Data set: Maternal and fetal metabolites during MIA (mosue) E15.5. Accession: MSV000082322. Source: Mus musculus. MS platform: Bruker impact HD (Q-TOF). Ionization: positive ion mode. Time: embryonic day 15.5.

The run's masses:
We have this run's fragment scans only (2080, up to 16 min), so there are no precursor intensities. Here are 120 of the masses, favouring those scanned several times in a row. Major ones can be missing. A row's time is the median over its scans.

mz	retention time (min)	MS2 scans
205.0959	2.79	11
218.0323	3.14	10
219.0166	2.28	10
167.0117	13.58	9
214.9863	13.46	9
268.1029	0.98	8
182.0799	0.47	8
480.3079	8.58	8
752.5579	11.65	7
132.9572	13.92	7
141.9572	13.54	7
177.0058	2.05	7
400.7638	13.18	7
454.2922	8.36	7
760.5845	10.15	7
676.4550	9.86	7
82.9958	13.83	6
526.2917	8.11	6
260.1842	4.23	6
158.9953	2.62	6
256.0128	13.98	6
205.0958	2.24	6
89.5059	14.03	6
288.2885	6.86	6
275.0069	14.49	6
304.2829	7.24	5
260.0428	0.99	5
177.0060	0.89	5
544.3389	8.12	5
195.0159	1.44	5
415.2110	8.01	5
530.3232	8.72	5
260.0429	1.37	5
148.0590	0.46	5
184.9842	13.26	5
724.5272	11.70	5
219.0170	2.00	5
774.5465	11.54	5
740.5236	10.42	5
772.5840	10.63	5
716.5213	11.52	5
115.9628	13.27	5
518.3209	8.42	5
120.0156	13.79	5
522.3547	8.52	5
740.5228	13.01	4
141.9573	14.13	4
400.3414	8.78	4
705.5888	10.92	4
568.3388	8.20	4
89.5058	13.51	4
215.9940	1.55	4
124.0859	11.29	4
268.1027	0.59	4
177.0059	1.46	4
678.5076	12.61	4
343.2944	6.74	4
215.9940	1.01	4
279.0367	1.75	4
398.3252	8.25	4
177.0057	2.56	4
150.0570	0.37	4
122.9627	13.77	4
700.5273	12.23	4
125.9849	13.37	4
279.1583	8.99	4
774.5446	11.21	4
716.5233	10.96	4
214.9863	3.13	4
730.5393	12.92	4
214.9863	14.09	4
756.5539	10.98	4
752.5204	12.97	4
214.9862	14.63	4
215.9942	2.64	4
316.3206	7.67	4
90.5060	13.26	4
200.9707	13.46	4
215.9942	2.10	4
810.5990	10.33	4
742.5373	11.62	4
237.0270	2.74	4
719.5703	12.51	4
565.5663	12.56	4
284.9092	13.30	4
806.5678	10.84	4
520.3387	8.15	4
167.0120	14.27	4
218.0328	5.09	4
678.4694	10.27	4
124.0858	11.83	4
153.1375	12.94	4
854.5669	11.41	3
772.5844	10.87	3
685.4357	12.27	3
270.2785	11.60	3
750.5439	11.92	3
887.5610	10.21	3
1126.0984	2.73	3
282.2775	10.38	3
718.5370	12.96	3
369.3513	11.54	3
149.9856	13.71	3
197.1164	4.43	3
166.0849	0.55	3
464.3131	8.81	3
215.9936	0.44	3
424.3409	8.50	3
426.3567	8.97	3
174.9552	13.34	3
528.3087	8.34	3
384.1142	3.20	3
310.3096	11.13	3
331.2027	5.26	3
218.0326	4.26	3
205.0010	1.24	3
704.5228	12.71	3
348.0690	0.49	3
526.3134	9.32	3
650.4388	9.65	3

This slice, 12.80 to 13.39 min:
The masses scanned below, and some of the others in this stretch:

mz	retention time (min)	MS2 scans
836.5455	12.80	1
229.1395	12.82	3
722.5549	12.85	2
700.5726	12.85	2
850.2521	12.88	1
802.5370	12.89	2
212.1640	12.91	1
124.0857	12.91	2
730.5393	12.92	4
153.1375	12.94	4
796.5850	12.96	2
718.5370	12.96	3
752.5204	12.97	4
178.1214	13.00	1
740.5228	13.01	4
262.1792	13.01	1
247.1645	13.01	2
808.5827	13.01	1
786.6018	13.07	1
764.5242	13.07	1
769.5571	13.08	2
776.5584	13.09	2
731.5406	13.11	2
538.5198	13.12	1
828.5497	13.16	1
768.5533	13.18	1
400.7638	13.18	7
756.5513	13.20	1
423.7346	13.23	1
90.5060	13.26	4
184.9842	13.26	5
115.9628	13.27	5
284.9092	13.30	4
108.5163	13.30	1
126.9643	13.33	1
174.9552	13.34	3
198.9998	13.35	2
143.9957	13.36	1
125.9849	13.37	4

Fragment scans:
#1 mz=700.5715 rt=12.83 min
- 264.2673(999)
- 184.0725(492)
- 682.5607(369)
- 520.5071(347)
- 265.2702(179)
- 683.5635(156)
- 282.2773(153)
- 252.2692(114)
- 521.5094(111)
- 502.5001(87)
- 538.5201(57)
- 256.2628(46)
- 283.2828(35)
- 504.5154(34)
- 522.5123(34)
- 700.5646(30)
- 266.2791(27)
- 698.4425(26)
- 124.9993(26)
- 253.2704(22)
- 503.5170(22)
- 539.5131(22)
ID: Fragments are those of a hexosylceramide. Mass fits HexCer 18:1;O2/16:0, C40H77NO8, as [M+H]+.
Peak formulas, by exact mass: 256.2628 = C16H34NO+ | 264.2673 = C18H34N+ | 282.2773 = C18H36NO+ | 520.5071 = C34H66NO2+ | 682.5607 = C40H76NO7+ loss of H2O | 700.5646 = C40H78NO8+ precursor

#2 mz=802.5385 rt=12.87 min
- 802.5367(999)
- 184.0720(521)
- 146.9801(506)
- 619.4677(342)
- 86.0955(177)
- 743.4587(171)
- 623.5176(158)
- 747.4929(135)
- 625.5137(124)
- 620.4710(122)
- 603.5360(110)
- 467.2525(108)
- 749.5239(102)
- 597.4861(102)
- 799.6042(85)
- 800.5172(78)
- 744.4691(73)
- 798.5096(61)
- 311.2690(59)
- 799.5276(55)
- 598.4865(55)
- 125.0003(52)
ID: Likely the lipid PC 38:8 (C46H76NO8P, [M+H]+). (p = 0.79).
Peak formulas, by exact mass: 86.0955 = C5H12N+ | 184.0720 = C5H15NO4P+ | 467.2525 = C25H40O6P+ | 597.4861 = C39H65O4+ | 603.5360 = C42H69NO+• | 743.4587 = C43H68O8P+ loss of C3H9N | 744.4691 = C43H69O8P+• | 747.4929 = C43H72O8P+ loss of C3H5N | 802.5367 = C46H77NO8P+ precursor

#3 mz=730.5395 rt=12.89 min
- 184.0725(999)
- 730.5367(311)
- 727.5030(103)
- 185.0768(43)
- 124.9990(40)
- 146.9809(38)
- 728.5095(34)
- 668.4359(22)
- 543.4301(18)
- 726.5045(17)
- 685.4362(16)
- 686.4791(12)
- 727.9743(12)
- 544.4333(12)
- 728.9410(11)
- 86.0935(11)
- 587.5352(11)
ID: C40H77NO8P+; most likely C40H76NO8P as [M+H]+. No structure assigned. A better scan would help confirm this. (p = 0.91).
Peak formulas, by exact mass: 184.0725 = C5H15NO4P+ | 730.5367 = C40H77NO8P+ precursor

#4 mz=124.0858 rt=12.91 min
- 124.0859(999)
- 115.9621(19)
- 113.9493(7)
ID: Tentative composition C6H10N3+. Possibly formed in the source.

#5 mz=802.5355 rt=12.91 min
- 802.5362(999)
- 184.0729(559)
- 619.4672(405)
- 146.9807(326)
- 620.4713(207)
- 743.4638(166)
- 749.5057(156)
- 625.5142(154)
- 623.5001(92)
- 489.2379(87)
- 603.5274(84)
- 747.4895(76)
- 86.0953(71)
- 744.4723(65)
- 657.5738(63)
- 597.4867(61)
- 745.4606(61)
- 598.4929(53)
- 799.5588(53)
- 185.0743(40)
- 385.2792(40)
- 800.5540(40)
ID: Likely the lipid PC 38:8 (C46H76NO8P, [M+H]+). (p = 0.74).
Peak formulas, by exact mass: 86.0953 = C5H12N+ | 184.0729 = C5H15NO4P+ | 489.2379 = C27H38O6P+ | 743.4638 = C43H68O8P+ loss of C3H9N | 744.4723 = C43H69O8P+• | 745.4606 = C42H68NO8P+• | 747.4895 = C43H72O8P+ loss of C3H5N | 749.5057 = C43H74O8P+ loss of C3H3N | 802.5362 = C46H77NO8P+ precursor

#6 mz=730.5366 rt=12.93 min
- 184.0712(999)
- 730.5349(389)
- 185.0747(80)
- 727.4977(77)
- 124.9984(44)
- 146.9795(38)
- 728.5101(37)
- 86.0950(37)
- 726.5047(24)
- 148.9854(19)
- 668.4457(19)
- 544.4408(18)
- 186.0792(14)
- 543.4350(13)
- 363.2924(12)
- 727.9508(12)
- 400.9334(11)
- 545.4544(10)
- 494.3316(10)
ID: C40H77NO8P+; most likely C40H76NO8P as [M+H]+. No structure assigned. (p = 0.94).
Peak formulas, by exact mass: 124.9984 = C2H6O4P+ | 184.0712 = C5H15NO4P+ | 730.5349 = C40H77NO8P+ precursor

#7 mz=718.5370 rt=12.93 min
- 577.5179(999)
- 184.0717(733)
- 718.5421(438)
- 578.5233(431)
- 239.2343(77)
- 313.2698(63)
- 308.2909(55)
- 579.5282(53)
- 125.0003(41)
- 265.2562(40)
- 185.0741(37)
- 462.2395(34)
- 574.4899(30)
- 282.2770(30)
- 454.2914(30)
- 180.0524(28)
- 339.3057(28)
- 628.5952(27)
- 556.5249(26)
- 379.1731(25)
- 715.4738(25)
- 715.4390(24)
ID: Ion formula C39H77NO8P+; adduct and structure open. (p = 1.00).
Peak formulas, by exact mass: 184.0717 = C5H15NO4P+ | 239.2343 = C16H31O+ | 577.5179 = C37H69O4+ | 718.5421 = C39H77NO8P+ precursor

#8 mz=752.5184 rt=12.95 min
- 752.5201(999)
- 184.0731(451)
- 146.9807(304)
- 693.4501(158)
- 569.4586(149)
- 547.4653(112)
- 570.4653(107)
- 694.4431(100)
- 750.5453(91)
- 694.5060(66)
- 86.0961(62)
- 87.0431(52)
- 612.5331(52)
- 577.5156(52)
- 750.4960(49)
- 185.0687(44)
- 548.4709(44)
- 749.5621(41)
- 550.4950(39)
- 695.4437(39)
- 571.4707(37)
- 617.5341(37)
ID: Elutes with scan 3, and the two masses fit one molecule, C40H76NO8P, as [M+H]+ there and [M+Na]+ here. The ion is then C40H76NNaO8P+.
Peak formulas, by exact mass: 86.0961 = C5H12N+ | 87.0431 = C4H7O2+ | 146.9807 = C2H5NaO4P+ | 547.4653 = C33H64NaO4+ | 752.5201 = C40H76NNaO8P+ precursor

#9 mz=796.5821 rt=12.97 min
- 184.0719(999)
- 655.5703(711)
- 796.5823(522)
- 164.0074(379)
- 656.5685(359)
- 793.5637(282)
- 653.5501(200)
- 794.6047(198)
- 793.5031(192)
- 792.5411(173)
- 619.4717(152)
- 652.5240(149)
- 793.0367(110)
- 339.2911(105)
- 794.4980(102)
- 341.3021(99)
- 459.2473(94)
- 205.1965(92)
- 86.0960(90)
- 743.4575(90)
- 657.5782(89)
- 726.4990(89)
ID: Ion formula C45H83NO8P+; adduct and structure open.

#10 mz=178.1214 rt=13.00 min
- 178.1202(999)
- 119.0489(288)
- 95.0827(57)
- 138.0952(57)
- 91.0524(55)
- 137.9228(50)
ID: Tentative composition C11H16NO+. (p = 0.85).
Peak formulas, by exact mass: 119.0489 = C8H7O+ loss of C3H9N | 178.1202 = C11H16NO+ precursor

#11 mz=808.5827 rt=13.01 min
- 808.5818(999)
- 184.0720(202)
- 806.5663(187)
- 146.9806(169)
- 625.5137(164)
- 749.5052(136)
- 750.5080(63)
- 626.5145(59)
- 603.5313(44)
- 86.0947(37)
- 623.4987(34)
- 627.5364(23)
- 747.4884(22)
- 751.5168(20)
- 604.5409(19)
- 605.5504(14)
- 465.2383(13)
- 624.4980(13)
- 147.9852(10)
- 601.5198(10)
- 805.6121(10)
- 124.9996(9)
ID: Ion formula C44H84NNaO8P+; adduct and structure open. (p = 0.95). Class: Glycerophospholipids. Another ion of the same compound would help confirm this.
Peak formulas, by exact mass: 146.9806 = C2H5NaO4P+ | 749.5052 = C41H75NaO8P+ loss of C3H9N | 751.5168 = C41H77NaO8P+ loss of C3H7N | 808.5818 = C44H84NNaO8P+ precursor

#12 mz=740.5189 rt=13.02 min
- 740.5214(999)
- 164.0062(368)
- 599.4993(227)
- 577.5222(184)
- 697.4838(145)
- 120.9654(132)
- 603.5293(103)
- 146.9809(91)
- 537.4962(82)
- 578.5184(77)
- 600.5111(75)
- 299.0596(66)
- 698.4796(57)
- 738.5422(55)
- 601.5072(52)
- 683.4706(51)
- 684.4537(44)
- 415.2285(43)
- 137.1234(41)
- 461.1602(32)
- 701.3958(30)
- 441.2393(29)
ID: Mass differences fit C4H8 to 684.4537, C2H8NO4P to 599.4993.

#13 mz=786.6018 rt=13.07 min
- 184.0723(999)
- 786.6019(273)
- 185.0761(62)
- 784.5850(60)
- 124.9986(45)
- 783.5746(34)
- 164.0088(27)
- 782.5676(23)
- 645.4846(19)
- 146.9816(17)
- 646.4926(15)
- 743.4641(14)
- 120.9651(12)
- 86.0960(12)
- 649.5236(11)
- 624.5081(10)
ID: phosphatidylcholine; PC 36:2; C44H84NO8P; [M+H]+.
Peak formulas, by exact mass: 124.9986 = C2H6O4P+ | 184.0723 = C5H15NO4P+ | 786.6019 = C44H85NO8P+ precursor

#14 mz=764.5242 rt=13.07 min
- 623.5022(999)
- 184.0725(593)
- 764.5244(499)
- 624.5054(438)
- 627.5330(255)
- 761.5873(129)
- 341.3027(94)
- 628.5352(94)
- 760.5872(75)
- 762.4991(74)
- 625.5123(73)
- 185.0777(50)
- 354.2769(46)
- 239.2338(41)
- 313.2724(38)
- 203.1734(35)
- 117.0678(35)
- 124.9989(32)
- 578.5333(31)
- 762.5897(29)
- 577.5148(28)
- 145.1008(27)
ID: Ion formula C43H75NO8P+; adduct and structure open. (p = 0.99).
Peak formulas, by exact mass: 184.0725 = C5H15NO4P+ | 341.3027 = C21H41O3+ | 623.5022 = C41H67O4+ | 625.5123 = C41H69O4+ | 627.5330 = C41H71O4+ | 764.5244 = C43H75NO8P+ precursor

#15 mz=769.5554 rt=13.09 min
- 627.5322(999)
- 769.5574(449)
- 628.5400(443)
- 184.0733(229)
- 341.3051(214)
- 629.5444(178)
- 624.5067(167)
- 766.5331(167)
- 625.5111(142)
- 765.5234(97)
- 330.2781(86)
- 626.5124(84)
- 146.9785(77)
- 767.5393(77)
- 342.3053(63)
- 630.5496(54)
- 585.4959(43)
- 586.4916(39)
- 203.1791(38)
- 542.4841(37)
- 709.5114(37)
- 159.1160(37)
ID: Ion formula C43H79NO8P+; adduct and structure open. What was isolated is the M+1 isotope of that ion. (p = 0.92)

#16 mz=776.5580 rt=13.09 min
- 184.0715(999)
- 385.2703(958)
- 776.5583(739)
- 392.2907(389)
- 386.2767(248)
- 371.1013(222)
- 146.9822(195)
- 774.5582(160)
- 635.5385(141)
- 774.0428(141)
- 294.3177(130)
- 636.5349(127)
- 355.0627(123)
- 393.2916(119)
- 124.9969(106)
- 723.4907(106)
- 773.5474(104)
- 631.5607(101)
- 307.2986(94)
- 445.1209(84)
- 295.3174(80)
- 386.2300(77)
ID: Ion formula C45H79NO7P+; adduct and structure open. (p = 1.00). Class: Glycerophospholipids.
Peak formulas, by exact mass: 184.0715 = C5H15NO4P+ | 307.2986 = C21H39O+ | 371.1013 = C20H20O5P+ | 631.5607 = C41H75O4+ | 635.5385 = C43H71O3+ | 776.5583 = C45H79NO7P+ precursor

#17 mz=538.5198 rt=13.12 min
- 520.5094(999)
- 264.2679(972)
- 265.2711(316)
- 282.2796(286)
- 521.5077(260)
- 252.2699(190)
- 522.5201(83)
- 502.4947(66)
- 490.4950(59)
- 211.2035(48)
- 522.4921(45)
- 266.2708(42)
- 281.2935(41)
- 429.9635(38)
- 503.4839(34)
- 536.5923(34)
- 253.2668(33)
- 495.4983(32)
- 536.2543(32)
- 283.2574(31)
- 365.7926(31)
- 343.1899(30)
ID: ceramide; Cer 18:1;O2/16:0; C34H67NO3; [M+H]+.
Peak formulas, by exact mass: 211.2035 = C14H27O+ | 264.2679 = C18H34N+ | 490.4950 = C33H64NO+ loss of CH4O2 | 502.4947 = C34H64NO+ loss of 2 H2O

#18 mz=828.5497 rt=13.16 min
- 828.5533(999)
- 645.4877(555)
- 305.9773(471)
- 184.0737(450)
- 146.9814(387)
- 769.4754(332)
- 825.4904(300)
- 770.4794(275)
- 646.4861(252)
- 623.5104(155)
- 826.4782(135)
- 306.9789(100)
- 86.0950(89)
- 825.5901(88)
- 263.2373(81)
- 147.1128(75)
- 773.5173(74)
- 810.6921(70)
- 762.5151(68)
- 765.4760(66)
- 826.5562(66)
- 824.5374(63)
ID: Mass differences fit C3H9N to 769.4754.

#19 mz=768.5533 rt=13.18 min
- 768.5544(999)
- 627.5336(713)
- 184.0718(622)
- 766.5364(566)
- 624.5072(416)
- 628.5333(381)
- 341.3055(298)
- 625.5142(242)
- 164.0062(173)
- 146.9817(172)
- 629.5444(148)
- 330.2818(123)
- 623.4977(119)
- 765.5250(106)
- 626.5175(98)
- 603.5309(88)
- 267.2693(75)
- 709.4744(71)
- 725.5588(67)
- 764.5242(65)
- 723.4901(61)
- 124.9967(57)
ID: Ion formula C43H79NO8P+; adduct and structure open. (p = 0.96). Class: Glycerophospholipids.
Peak formulas, by exact mass: 184.0718 = C5H15NO4P+ | 341.3055 = C24H39N+• | 603.5309 = C39H71O4+ | 624.5072 = C37H71NO4P+ | 627.5336 = C41H71O4+ | 629.5444 = C41H73O4+ | 709.4744 = C40H70O8P+ loss of C3H9N | 723.4901 = C41H72O8P+ loss of C2H7N | 768.5544 = C43H79NO8P+ precursor

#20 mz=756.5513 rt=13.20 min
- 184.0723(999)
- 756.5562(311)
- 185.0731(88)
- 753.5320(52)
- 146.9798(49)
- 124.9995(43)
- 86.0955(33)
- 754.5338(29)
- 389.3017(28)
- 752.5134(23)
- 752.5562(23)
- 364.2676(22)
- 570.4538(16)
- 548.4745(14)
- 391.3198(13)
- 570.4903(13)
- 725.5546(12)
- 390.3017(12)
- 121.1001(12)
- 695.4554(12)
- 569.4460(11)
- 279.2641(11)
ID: C42H79NO8P+; most likely C42H78NO8P as [M+H]+. No structure assigned. (p = 0.95).
Peak formulas, by exact mass: 124.9995 = C2H6O4P+ | 184.0723 = C5H15NO4P+ | 756.5562 = C42H79NO8P+ precursor

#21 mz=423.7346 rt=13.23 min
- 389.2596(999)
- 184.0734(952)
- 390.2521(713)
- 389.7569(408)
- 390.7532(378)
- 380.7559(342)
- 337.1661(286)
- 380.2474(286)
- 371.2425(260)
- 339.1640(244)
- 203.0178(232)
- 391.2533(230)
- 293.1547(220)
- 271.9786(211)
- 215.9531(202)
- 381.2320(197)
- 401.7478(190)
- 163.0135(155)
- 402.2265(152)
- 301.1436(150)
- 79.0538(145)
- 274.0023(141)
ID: Not annotated.

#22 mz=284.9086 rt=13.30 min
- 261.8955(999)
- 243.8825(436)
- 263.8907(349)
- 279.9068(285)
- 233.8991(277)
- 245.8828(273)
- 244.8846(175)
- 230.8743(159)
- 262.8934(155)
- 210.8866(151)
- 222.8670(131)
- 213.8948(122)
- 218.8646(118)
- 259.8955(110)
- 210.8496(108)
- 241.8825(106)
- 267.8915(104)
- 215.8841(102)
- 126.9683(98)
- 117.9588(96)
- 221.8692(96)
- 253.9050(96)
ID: Likely inorganic or metal-containing ion. A better scan would help confirm this. (p = 0.73)

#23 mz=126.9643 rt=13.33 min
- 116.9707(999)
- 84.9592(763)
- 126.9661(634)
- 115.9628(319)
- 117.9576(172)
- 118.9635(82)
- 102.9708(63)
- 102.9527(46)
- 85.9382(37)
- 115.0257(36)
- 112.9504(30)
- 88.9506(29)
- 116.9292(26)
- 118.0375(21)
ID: Likely inorganic or metal-containing ion. (p = 0.80)

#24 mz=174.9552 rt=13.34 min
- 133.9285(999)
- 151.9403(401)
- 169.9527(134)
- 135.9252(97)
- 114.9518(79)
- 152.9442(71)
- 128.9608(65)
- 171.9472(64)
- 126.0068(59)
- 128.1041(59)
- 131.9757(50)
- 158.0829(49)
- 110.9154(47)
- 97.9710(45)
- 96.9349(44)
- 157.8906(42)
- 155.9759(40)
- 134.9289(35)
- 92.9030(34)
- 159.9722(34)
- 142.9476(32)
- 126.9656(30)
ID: Likely inorganic or metal-containing ion. (p = 0.80)

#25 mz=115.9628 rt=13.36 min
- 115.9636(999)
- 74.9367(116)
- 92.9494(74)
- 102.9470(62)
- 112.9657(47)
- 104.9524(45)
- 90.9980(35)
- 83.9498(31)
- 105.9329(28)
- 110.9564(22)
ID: Likely inorganic or metal-containing ion. A better scan would help confirm this. (p = 0.76)

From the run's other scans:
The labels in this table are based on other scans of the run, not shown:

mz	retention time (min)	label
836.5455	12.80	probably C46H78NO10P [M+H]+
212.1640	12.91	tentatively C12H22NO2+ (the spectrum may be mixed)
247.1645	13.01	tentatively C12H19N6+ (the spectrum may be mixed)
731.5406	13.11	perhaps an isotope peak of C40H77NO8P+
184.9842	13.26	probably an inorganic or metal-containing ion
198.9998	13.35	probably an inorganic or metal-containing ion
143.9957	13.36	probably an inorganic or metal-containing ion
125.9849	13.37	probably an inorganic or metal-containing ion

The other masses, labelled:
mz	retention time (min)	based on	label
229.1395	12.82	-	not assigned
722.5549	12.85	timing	probably [M+Na]+ of the molecule that gives 700.5726 (HexCer 18:1;O2/16:0)
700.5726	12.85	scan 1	HexCer 18:1;O2/16:0, C40H77NO8 [M+H]+
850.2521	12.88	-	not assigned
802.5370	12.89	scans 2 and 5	likely PC 38:8, C46H76NO8P [M+H]+
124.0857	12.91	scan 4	tentatively C6H10N3+
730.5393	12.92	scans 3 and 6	probably C40H76NO8P [M+H]+
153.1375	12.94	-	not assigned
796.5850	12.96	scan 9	probably C45H83NO8P+
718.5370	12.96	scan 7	C39H77NO8P+
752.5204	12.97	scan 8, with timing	probably [M+Na]+ of the molecule that gives 730.5393 (C40H76NO8P)
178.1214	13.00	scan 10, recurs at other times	tentatively C11H16NO+ (perhaps background, or a peak's tail)
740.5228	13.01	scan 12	not assigned
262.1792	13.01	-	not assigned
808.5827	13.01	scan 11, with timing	probably [M+Na]+ of the molecule that gives 786.6018 (PC 36:2)
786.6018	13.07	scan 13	PC 36:2, C44H84NO8P [M+H]+
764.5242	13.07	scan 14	C43H75NO8P+
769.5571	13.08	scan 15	perhaps an isotope peak of C43H79NO8P+
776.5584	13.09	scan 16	C45H79NO7P+
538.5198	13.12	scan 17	Cer 18:1;O2/16:0, C34H67NO3 [M+H]+
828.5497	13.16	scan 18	not assigned
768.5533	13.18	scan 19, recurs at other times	C43H79NO8P+ (perhaps background, or a peak's tail)
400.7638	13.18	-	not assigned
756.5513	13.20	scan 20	probably C42H78NO8P [M+H]+
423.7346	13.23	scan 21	not assigned
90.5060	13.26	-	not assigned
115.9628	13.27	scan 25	probably an inorganic or metal-containing ion
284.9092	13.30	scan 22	probably an inorganic or metal-containing ion
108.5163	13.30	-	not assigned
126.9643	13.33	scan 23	probably an inorganic or metal-containing ion
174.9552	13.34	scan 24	probably an inorganic or metal-containing ion

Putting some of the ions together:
- At 12.85 min, 2 masses probably come from one molecule, HexCer 18:1;O2/16:0 (C40H77NO8): 700.5726 [M+H]+ and 722.5549 [M+Na]+.
- At 12.92 min, 2 masses probably come from one molecule, C40H76NO8P: 730.5393 [M+H]+ and 752.5204 [M+Na]+.
- At 13.07 min, 2 masses probably come from one molecule, PC 36:2 (C44H84NO8P): 786.6018 [M+H]+ and 808.5827 [M+Na]+.